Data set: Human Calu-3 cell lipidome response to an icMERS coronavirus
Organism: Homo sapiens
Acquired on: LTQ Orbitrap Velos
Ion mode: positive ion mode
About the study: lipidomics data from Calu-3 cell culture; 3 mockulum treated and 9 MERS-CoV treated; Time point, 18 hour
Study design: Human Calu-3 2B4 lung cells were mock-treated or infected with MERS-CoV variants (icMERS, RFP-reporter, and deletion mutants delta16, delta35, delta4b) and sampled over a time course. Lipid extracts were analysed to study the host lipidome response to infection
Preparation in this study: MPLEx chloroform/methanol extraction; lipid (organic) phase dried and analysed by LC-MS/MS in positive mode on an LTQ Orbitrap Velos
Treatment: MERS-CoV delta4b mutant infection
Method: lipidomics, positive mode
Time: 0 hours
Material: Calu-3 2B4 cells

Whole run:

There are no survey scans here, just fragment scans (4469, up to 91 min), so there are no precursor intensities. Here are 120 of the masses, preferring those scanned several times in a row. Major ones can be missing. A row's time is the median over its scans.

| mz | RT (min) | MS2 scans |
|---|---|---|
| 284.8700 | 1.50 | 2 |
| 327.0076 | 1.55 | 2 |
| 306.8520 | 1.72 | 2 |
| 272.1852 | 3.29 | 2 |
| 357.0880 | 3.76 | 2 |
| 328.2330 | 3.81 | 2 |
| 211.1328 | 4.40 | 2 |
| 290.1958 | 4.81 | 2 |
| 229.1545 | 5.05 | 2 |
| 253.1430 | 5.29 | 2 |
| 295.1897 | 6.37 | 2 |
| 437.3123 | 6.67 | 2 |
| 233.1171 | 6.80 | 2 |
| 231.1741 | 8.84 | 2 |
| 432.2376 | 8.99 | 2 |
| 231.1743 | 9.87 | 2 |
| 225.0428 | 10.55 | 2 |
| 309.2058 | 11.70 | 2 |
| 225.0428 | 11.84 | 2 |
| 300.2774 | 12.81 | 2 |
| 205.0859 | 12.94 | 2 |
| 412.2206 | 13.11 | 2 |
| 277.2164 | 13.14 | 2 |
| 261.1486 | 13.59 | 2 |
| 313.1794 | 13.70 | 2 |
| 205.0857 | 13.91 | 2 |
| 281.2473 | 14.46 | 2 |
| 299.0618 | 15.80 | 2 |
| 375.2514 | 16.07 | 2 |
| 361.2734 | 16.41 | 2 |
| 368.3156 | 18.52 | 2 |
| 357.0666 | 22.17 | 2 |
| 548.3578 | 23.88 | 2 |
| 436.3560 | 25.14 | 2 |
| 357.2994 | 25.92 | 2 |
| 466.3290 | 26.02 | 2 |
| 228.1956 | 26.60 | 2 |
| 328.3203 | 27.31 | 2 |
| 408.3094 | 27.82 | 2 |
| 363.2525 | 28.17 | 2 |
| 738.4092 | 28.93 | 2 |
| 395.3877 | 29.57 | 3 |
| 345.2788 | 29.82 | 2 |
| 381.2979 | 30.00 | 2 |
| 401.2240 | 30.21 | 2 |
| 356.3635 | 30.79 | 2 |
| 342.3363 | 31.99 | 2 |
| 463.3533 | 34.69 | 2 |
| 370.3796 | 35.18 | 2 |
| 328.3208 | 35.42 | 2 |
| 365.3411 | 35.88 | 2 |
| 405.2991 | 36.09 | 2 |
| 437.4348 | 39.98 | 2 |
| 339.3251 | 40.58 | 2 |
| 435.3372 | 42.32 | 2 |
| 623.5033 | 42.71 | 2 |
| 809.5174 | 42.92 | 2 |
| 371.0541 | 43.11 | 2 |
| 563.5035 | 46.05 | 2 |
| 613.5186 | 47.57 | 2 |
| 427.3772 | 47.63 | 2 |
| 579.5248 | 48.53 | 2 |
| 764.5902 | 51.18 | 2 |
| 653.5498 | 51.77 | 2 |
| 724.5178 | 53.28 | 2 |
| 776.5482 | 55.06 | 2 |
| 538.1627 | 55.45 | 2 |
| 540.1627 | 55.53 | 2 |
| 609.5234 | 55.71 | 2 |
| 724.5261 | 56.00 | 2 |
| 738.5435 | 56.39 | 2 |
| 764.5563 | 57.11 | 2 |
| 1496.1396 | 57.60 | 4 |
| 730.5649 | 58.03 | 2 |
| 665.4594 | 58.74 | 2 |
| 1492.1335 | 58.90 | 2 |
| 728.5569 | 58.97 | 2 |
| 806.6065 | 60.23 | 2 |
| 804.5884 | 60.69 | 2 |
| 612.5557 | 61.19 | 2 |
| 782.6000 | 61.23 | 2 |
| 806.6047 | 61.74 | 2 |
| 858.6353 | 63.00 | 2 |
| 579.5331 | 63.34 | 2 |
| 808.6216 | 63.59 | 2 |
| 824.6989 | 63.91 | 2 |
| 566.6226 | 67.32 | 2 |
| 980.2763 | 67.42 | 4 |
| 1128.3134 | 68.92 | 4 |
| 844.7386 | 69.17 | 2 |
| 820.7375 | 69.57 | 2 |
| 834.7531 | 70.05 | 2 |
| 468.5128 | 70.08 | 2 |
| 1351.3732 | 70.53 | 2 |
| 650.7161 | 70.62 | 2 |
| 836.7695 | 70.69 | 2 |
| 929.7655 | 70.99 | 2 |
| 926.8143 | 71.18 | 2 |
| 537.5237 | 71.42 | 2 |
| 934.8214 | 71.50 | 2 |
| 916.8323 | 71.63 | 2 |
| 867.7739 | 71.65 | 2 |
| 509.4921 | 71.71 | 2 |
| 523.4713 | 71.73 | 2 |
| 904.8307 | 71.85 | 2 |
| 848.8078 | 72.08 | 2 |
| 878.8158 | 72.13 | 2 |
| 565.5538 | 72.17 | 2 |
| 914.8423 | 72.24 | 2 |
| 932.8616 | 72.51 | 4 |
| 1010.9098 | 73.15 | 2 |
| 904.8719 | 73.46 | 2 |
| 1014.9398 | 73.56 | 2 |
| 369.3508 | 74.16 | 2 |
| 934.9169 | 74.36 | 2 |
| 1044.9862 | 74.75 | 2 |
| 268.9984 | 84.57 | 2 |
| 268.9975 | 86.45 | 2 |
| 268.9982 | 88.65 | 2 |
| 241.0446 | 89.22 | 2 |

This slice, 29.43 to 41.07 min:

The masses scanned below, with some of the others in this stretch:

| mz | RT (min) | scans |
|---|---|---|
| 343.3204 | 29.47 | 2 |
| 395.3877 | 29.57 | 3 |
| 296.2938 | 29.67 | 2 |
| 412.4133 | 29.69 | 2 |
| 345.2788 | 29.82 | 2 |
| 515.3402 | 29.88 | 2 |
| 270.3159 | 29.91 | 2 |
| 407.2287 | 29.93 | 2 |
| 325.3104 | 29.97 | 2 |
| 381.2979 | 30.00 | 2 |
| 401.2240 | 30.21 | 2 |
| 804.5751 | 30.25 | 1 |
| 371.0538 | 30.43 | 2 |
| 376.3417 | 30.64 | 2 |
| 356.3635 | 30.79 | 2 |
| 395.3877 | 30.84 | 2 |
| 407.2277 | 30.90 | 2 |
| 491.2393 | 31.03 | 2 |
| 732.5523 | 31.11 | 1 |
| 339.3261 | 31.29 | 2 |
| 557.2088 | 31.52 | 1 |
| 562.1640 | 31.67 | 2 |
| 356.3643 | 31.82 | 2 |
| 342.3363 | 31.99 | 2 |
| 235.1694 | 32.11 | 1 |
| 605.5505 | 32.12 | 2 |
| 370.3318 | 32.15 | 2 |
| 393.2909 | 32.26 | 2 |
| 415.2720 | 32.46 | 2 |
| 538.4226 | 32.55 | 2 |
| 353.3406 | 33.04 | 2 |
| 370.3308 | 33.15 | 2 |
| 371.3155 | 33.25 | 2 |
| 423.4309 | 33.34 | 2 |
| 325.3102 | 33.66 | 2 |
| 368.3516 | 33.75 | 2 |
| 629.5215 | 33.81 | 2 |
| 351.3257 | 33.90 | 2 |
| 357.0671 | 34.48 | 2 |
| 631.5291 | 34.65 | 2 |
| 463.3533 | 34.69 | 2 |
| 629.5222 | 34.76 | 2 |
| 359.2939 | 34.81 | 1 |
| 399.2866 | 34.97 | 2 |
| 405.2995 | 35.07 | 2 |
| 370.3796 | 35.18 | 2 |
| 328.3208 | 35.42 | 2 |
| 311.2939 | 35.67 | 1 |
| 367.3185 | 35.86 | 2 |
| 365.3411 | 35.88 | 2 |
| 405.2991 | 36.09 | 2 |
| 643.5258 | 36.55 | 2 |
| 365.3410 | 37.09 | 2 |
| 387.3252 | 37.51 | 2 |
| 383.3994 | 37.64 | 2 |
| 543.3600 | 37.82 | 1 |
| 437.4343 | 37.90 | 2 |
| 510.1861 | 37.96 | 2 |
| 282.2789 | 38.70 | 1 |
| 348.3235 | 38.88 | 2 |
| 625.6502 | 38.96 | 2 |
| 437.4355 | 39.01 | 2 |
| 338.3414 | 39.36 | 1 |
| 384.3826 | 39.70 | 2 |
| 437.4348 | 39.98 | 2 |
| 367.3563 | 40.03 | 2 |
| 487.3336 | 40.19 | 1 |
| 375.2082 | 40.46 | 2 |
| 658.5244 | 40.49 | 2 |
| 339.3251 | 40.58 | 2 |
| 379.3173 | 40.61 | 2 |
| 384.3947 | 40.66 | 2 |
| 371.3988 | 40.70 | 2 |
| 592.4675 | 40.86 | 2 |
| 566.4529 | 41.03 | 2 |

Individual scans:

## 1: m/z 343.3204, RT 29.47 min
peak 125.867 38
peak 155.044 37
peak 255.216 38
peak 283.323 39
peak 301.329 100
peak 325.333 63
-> Ion formula probably C21H43O3+. This scan alone may not settle the call.

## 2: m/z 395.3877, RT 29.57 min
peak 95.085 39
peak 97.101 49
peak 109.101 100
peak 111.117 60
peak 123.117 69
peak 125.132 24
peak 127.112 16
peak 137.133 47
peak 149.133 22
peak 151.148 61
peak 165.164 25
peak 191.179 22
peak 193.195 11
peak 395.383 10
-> Likely formula C26H50O2 ([M+H]+, ion C26H51O2+). Confidence 0.80.
Annotated peaks:
  193.195: C14H25+
  191.179: C14H23+
  165.164: C12H21+
  151.148: C11H19+
  149.133: C11H17+
  137.133: C10H17+
  127.112: C8H15O+
  125.132: C9H17+
  123.117: C9H15+
  111.117: C8H15+
  109.101: C8H13+
  97.101: C7H13+
  95.085: C7H11+

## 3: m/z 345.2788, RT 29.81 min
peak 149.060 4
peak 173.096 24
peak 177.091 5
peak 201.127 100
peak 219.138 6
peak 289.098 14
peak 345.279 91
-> The ion is C23H37O2+. Confidence 0.97.
Annotated peaks:
  345.279: precursor
  219.138: C14H19O2+
  201.127: C14H17O+
  177.091: C11H13O2+
  173.096: C12H13O+
  149.060: C9H9O2+

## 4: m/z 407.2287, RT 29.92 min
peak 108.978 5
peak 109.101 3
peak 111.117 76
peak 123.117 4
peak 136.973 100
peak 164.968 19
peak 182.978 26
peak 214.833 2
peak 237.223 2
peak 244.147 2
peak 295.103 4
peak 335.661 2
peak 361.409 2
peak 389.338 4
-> Likely formula C20H38O4S2 ([M+H]+, ion C20H39O4S2+). Confidence 0.96.
Annotated peaks:
  295.103: C12H23O4S2+
  182.978: C4H7O4S2+
  164.968: C4H5O3S2+
  136.973: C3H5O2S2+
  111.117: C8H15+
  108.978: C2H5OS2+
Ranked candidates for C20H38O4S2 [M+H]+:
  CCCCC(CC)COC(=O)CSSCC(=O)OCC(CC)CCCC 0.26
  CC(C)CCCCCOC(=O)CSSCC(=O)OCCCCCC(C)C 0.12
  octyl 2-[(2-octoxy-2-oxoethyl)disulfanyl]acetate, CCCCCCCCOC(=O)CSSCC(=O)OCCCCCCCC 0.06
  not listed 0.56

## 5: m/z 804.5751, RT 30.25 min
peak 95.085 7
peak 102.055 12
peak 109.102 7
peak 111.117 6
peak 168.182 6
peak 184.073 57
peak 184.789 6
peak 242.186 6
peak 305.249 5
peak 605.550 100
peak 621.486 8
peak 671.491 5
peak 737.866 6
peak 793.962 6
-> Likely formula C43H82NO10P ([M+H]+, ion C43H83NO10P+). Confidence 0.92.
Annotated peaks:
  605.550: C39H73O4+
  305.249: C20H33O2+
  184.073: C5H15NO4P+
  111.117: C8H15+
  102.055: C4H8NO2+
  95.085: C7H11+

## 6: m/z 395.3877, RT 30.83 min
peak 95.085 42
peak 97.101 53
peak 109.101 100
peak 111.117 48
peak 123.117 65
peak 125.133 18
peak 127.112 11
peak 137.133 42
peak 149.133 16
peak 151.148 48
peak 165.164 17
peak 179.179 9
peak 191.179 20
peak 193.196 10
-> Likely formula C26H50O2 ([M+H]+, ion C26H51O2+). Confidence 0.80.
Annotated peaks:
  193.196: C14H25+
  191.179: C14H23+
  179.179: C13H23+
  165.164: C12H21+
  151.148: C11H19+
  149.133: C11H17+
  137.133: C10H17+
  127.112: C8H15O+
  125.133: C9H17+
  123.117: C9H15+
  111.117: C8H15+
  109.101: C8H13+
  97.101: C7H13+
  95.085: C7H11+

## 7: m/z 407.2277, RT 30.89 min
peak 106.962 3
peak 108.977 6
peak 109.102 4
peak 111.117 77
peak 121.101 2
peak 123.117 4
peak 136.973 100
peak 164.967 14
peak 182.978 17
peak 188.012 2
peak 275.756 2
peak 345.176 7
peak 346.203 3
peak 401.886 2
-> Likely formula C20H38O4S2 ([M+H]+, ion C20H39O4S2+). Confidence 0.96.
Annotated peaks:
  182.978: C4H7O4S2+
  164.967: C4H5O3S2+
  136.973: C3H5O2S2+
  123.117: C9H15+
  111.117: C8H15+
  108.977: C2H5OS2+
Ranked candidates for C20H38O4S2 [M+H]+:
  CCCCC(CC)COC(=O)CSSCC(=O)OCC(CC)CCCC 0.26
  CC(C)CCCCCOC(=O)CSSCC(=O)OCCCCCC(C)C 0.12
  octyl 2-[(2-octoxy-2-oxoethyl)disulfanyl]acetate, CCCCCCCCOC(=O)CSSCC(=O)OCCCCCCCC 0.06
  not listed 0.56

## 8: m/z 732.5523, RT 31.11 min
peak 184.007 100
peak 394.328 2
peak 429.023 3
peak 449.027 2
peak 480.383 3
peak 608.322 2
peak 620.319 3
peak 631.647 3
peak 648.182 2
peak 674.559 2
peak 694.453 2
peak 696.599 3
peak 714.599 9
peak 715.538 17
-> Ion formula probably C40H79NO8P+. Confidence 0.55. Class: Glycerophospholipids.

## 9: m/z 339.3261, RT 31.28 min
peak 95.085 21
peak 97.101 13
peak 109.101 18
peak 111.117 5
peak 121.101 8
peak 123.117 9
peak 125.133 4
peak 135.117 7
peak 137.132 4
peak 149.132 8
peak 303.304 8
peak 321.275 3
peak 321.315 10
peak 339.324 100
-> Likely formula C22H42O2 ([M+H]+, ion C22H43O2+). Confidence 0.91.
Annotated peaks:
  339.324: precursor
  321.315: C22H41O+
  303.304: C22H39+
  149.132: C11H17+
  137.132: C10H17+
  135.117: C10H15+
  125.133: C9H17+
  123.117: C9H15+
  121.101: C9H13+
  111.117: C8H15+
  109.101: C8H13+
  97.101: C7H13+
  95.085: C7H11+

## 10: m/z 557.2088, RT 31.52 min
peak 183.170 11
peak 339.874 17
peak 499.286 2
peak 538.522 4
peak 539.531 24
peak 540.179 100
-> Candidate ion formulas, none certain: C35H29N2O5+ 0.13.

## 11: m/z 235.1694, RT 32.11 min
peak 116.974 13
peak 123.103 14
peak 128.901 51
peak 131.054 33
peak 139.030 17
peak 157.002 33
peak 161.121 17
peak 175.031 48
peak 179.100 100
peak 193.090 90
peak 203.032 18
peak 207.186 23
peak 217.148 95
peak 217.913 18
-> Ion formula probably C15H23O2+. This scan alone may not settle the call. Much of the strong signal is not assigned to this ion.

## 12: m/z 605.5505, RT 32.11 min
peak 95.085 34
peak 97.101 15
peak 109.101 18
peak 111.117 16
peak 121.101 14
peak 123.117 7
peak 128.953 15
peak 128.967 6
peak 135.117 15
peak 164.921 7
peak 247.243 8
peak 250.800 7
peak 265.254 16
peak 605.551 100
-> Likely formula C39H74O5 ([M+H-H2O]+, ion C39H73O4+). Confidence 0.95.
Annotated peaks:
  605.551: precursor
  247.243: C18H31+
  135.117: C10H15+
  123.117: C9H15+
  121.101: C9H13+
  111.117: C8H15+
  109.101: C8H13+
  97.101: C7H13+
  95.085: C7H11+

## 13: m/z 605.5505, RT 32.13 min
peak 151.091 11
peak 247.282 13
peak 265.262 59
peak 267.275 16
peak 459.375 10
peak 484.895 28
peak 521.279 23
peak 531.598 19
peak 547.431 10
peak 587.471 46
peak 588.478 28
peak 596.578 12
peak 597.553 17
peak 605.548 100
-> The ion is C39H73O4+. This scan alone may not settle the call. Much of the strong signal is not assigned to this ion.

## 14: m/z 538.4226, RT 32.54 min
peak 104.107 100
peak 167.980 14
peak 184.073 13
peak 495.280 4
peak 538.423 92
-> Likely formula C28H60NO6P ([M+H]+, ion C28H61NO6P+). Confidence 0.99.
Annotated peaks:
  538.423: precursor
  184.073: C5H15NO4P+
  104.107: C5H14NO+

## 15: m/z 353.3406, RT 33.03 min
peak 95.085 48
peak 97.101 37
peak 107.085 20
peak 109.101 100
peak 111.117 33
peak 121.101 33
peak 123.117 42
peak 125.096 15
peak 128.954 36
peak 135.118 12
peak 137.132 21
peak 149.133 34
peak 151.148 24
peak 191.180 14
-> Likely formula C23H44O2 ([M+H]+, ion C23H45O2+). Confidence 0.88.
Annotated peaks:
  191.180: C14H23+
  151.148: C11H19+
  149.133: C11H17+
  137.132: C10H17+
  135.118: C10H15+
  125.096: C8H13O+
  123.117: C9H15+
  121.101: C9H13+
  111.117: C8H15+
  109.101: C8H13+
  107.085: C8H11+
  97.101: C7H13+
  95.085: C7H11+

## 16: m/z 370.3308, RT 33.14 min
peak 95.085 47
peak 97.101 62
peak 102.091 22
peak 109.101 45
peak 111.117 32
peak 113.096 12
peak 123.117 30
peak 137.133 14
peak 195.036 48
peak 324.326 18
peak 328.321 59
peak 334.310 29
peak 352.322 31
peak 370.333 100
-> Likely formula C22H43NO3 ([M+H]+, ion C22H44NO3+). Confidence 0.90.
Annotated peaks:
  370.333: precursor
  352.322: C22H42NO2+
  334.310: C22H40NO+
  328.321: C20H42NO2+
  324.326: C21H42NO+
  137.133: C10H17+
  123.117: C9H15+
  113.096: C7H13O+
  111.117: C8H15+
  109.101: C8H13+
  102.091: C5H12NO+
  97.101: C7H13+
  95.085: C7H11+
Ranked candidates for C22H43NO3 [M+H]+:
  2-acetamidoicosanoic acid, CCCCCCCCCCCCCCCCCCC(NC(C)=O)C(=O)O 0.19
  not listed 0.81

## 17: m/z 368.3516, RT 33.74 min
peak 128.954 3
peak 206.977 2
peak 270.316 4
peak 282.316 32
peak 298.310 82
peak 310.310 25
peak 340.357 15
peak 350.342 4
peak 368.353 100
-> The ion is C23H46NO2+. Confidence 0.99.
Annotated peaks:
  368.353: precursor
  350.342: C23H44NO+
  340.357: C22H46NO+
  310.310: C20H40NO+
  298.310: C19H40NO+
  282.316: C19H40N+
  270.316: C18H40N+

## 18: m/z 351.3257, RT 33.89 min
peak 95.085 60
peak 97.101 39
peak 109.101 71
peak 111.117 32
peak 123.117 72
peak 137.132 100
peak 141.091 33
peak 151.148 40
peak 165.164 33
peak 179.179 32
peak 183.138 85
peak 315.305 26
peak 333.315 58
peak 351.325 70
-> The ion is C23H43O2+. Confidence 0.98.
Annotated peaks:
  351.325: precursor
  333.315: C23H41O+
  315.305: C23H39+
  183.138: C11H19O2+
  179.179: C13H23+
  165.164: C12H21+
  151.148: C11H19+
  141.091: C8H13O2+
  137.132: C10H17+
  123.117: C9H15+
  111.117: C8H15+
  109.101: C8H13+
  97.101: C7H13+
  95.085: C7H11+

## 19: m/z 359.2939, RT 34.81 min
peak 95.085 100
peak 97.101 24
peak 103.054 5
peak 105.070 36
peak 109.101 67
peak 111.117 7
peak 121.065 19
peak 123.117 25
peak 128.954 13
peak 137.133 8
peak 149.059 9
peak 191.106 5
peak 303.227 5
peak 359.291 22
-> The ion is C24H39O2+. Confidence 0.99.
Annotated peaks:
  359.291: precursor
  191.106: C12H15O2+
  149.059: C9H9O2+
  137.133: C10H17+
  123.117: C9H15+
  121.065: C8H9O+
  111.117: C8H15+
  109.101: C8H13+
  105.070: C8H9+
  103.054: C8H7+
  97.101: C7H13+
  95.085: C7H11+
Ranked candidates:
  1-Phenyloctadecane-1,3-dione, CCCCCCCCCCCCCCCC(=O)CC(=O)c1ccccc1 as [M+H]+ 0.13
  [(2R)-2-hydroxy-2-phenylethyl] hexadecanoate, CCCCCCCCCCCCCCCC(=O)OCC(O)c1ccccc1 as [M+H-H2O]+ 0.04
  (4-ethenylphenyl) hexadecanoate, C=Cc1ccc(OC(=O)CCCCCCCCCCCCCCC)cc1 as [M+H]+ 0.03
  [(Z)-2-phenylethenyl] hexadecanoate, CCCCCCCCCCCCCCCC(=O)OC=Cc1ccccc1 as [M+H]+ (in silico) 0.03
  not listed 0.77

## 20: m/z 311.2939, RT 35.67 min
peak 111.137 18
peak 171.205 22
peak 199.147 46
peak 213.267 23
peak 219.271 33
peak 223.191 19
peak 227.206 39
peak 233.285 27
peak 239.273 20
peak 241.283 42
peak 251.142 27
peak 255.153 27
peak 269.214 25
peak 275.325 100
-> Ion formula probably C20H39O2+. Much of the strong signal is not assigned to this ion.

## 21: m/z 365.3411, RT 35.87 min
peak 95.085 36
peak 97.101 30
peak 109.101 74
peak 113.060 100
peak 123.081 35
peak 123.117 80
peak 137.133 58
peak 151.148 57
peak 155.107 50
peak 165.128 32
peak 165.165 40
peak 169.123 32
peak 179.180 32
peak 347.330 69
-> The ion is C24H45O2+. Confidence 0.96.
Annotated peaks:
  347.330: C24H43O+
  179.180: C13H23+
  169.123: C10H17O2+
  165.165: C12H21+
  165.128: C11H17O+
  155.107: C9H15O2+
  151.148: C11H19+
  137.133: C10H17+
  123.117: C9H15+
  123.081: C8H11O+
  113.060: C6H9O2+
  109.101: C8H13+
  97.101: C7H13+
  95.085: C7H11+

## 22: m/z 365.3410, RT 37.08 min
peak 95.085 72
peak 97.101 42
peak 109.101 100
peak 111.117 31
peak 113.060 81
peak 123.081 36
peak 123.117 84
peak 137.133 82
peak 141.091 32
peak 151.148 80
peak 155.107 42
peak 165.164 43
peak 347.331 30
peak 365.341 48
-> The ion is C24H45O2+. Confidence 0.96.
Annotated peaks:
  365.341: precursor
  347.331: C24H43O+
  165.164: C12H21+
  155.107: C9H15O2+
  151.148: C11H19+
  141.091: C8H13O2+
  137.133: C10H17+
  123.117: C9H15+
  123.081: C8H11O+
  113.060: C6H9O2+
  111.117: C8H15+
  109.101: C8H13+
  97.101: C7H13+
  95.085: C7H11+

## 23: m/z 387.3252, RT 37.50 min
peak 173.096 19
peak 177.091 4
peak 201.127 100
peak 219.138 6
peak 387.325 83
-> Ion formula probably C26H43O2+. Confidence 0.64.
Annotated peaks:
  387.325: precursor
  219.138: C14H19O2+
  201.127: C14H17O+
  173.096: C12H13O+

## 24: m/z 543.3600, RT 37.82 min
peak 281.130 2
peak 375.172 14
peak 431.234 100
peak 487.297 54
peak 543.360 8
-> Likely formula C33H51O4P ([M+H]+, ion C33H52O4P+). Confidence 0.91.
Annotated peaks:
  543.360: precursor
  487.297: C29H44O4P+
  431.234: C25H36O4P+
  375.172: C21H28O4P+
Ranked candidates for C33H51O4P [M+H]+:
  CCC(C)OP1(=O)Oc2c(cc(C(C)(C)C)cc2C(C)(C)C)Cc2cc(C(C)(C)C)cc(C(C)(C)C)c2O1 0.14
  not listed 0.86

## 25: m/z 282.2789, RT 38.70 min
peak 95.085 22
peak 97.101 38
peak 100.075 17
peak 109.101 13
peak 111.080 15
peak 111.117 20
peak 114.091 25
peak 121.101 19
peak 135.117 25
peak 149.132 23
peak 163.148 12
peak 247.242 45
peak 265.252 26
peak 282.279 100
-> [M+H]+ of C18H35NO. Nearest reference: FA 18:1 amide; the fit is partial.
Annotated peaks:
  282.279: precursor
  265.252: C18H33O+
  247.242: C18H31+
  149.132: C11H17+
  135.117: C10H15+
  121.101: C9H13+
  114.091: C6H12NO+
  111.117: C8H15+
  111.080: C7H11O+
  109.101: C8H13+
  100.075: C5H10NO+
  97.101: C7H13+
  95.085: C7H11+

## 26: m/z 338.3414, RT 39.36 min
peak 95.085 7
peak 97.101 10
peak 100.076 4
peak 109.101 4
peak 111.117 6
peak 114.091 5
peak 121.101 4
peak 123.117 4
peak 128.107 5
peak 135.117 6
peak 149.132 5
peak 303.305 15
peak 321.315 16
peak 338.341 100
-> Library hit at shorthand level: FA 22:1 amide | C22H43NO | [M+H]+.
Annotated peaks:
  338.341: precursor
  321.315: C22H41O+
  303.305: C22H39+
  149.132: C11H17+
  135.117: C10H15+
  128.107: C7H14NO+
  123.117: C9H15+
  121.101: C9H13+
  114.091: C6H12NO+
  111.117: C8H15+
  109.101: C8H13+
  100.076: C5H10NO+
  97.101: C7H13+
  95.085: C7H11+

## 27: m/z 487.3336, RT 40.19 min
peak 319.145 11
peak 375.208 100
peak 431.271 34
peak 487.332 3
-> Likely formula C30H47O3P ([M+H]+, ion C30H48O3P+). Confidence 0.97.
Annotated peaks:
  487.332: precursor
  431.271: C26H40O3P+
  375.208: C22H32O3P+
  319.145: C18H24O3P+
Ranked candidates for C30H47O3P [M+H]+:
  CCP(=O)(Oc1ccc(C(C)(C)C)cc1C(C)(C)C)Oc1ccc(C(C)(C)C)cc1C(C)(C)C (in silico) 0.08
  bis(2,4-ditert-butyl-6-methylphenyl) hydrogen phosphite, Cc1cc(C(C)(C)C)cc(C(C)(C)C)c1OP(O)Oc1c(C)cc(C(C)(C)C)cc1C(C)(C)C 0.06
  bis(2,4-ditert-butylphenyl) ethyl phosphite, CCOP(Oc1ccc(C(C)(C)C)cc1C(C)(C)C)Oc1ccc(C(C)(C)C)cc1C(C)(C)C 0.04
  bis(2,6-ditert-butyl-4-methylphenyl) hydrogen phosphite, Cc1cc(C(C)(C)C)c(OP(O)Oc2c(C(C)(C)C)cc(C)cc2C(C)(C)C)c(C(C)(C)C)c1 0.04
  not listed 0.78

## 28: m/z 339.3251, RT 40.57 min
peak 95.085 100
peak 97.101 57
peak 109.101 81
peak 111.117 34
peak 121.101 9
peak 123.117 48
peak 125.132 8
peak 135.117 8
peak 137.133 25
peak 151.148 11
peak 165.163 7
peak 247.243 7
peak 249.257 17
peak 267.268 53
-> Likely formula C22H42O2 ([M+H]+, ion C22H43O2+). Confidence 0.70.
Annotated peaks:
  267.268: C18H35O+
  249.257: C18H33+
  165.163: C12H21+
  151.148: C11H19+
  137.133: C10H17+
  135.117: C10H15+
  125.132: C9H17+
  123.117: C9H15+
  121.101: C9H13+
  111.117: C8H15+
  109.101: C8H13+
  97.101: C7H13+
  95.085: C7H11+

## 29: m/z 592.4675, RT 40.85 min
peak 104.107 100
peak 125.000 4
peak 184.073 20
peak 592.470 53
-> [M+H]+ of LPC O-24:1, C32H66NO6P. Confidence 0.94.
Annotated peaks:
  592.470: precursor
  184.073: C5H15NO4P+
  104.107: C5H14NO+

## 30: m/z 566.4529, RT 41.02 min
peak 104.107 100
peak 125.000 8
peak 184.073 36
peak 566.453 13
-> The ion is C30H65NO6P+. Confidence 1.00.
Annotated peaks:
  566.453: precursor
  184.073: C5H15NO4P+
  125.000: C2H6O4P+
  104.107: C5H14NO+

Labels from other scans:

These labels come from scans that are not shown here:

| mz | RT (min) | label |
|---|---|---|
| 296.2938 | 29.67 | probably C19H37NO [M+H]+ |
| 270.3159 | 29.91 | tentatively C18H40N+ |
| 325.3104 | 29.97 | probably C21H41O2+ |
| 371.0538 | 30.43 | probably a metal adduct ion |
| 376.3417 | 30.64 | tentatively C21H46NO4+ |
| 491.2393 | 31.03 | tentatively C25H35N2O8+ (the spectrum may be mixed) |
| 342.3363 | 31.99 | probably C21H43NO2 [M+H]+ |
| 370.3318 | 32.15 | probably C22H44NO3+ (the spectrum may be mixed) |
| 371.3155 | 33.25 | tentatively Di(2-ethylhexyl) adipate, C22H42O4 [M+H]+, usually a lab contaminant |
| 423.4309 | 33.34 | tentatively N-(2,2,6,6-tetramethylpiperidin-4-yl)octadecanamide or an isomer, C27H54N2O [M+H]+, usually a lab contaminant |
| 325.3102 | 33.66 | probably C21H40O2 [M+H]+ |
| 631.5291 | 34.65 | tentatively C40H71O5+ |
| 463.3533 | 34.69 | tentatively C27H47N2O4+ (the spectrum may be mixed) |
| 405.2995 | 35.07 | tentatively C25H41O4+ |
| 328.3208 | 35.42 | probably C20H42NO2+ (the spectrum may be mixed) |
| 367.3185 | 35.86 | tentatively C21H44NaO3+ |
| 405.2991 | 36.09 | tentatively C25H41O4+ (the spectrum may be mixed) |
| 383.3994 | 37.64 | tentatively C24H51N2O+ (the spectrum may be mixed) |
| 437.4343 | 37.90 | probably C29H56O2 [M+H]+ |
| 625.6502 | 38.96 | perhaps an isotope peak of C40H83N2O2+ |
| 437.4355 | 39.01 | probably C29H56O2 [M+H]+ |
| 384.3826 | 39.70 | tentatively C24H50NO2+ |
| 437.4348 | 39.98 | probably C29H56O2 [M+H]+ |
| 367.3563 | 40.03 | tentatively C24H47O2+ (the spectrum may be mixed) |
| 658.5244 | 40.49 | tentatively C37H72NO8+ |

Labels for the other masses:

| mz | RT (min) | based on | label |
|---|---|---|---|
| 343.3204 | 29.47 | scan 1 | tentatively C21H43O3+ |
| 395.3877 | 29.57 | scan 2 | probably C26H50O2 [M+H]+ |
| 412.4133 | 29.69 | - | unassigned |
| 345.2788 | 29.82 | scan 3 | C23H37O2+ |
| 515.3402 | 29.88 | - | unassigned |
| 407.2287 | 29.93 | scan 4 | probably C20H38O4S2 [M+H]+ |
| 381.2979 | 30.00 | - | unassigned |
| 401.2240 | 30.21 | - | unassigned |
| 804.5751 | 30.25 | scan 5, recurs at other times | probably C43H82NO10P [M+H]+ (perhaps background, or a peak's tail) |
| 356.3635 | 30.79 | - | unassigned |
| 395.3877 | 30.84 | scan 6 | probably C26H50O2 [M+H]+ |
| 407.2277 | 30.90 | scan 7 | probably C20H38O4S2 [M+H]+ |
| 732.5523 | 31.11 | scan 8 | tentatively C40H79NO8P+ |
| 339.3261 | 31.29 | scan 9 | probably C22H42O2 [M+H]+ |
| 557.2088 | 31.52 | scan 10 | unassigned |
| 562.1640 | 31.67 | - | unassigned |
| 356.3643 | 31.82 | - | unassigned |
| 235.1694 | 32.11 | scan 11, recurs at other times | tentatively C15H23O2+ (the spectrum may be mixed) (perhaps background, or a peak's tail) |
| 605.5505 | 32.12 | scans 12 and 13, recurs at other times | probably C39H74O5 [M+H-H2O]+ (perhaps background, or a peak's tail) |
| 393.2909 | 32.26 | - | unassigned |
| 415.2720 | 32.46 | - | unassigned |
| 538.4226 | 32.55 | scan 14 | probably C28H60NO6P [M+H]+ |
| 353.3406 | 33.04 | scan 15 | probably C23H44O2 [M+H]+ |
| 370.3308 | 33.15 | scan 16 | probably C22H43NO3 [M+H]+ |
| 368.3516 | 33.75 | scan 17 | C23H46NO2+ |
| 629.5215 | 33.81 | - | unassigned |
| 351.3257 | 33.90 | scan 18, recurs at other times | C23H43O2+ (perhaps background, or a peak's tail) |
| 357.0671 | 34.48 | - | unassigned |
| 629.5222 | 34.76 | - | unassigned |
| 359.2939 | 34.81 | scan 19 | C24H39O2+ |
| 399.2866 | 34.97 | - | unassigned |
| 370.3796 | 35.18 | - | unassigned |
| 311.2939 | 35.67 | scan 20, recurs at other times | tentatively C20H39O2+ (the spectrum may be mixed) (perhaps background, or a peak's tail) |
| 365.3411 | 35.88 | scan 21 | C24H45O2+ |
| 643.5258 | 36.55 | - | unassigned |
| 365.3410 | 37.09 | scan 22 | C24H45O2+ |
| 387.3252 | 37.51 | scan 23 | tentatively C26H43O2+ |
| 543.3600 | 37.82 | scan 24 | probably C33H51O4P [M+H]+ |
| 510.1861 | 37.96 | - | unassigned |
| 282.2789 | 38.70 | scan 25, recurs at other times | tentatively FA 18:1 amide or an isomer, C18H35NO [M+H]+, usually a lab contaminant (perhaps background, or a peak's tail) |
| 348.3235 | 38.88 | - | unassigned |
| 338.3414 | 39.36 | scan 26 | putatively FA 22:1 amide, C22H43NO [M+H]+, usually a lab contaminant |
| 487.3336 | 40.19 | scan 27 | probably C30H47O3P [M+H]+ |
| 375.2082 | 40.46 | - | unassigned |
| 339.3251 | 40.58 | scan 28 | probably C22H42O2 [M+H]+ |
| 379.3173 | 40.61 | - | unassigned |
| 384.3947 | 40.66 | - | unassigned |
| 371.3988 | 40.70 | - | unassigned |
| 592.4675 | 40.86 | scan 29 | LPC O-24:1, C32H66NO6P [M+H]+ |
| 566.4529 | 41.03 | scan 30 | C30H65NO6P+ |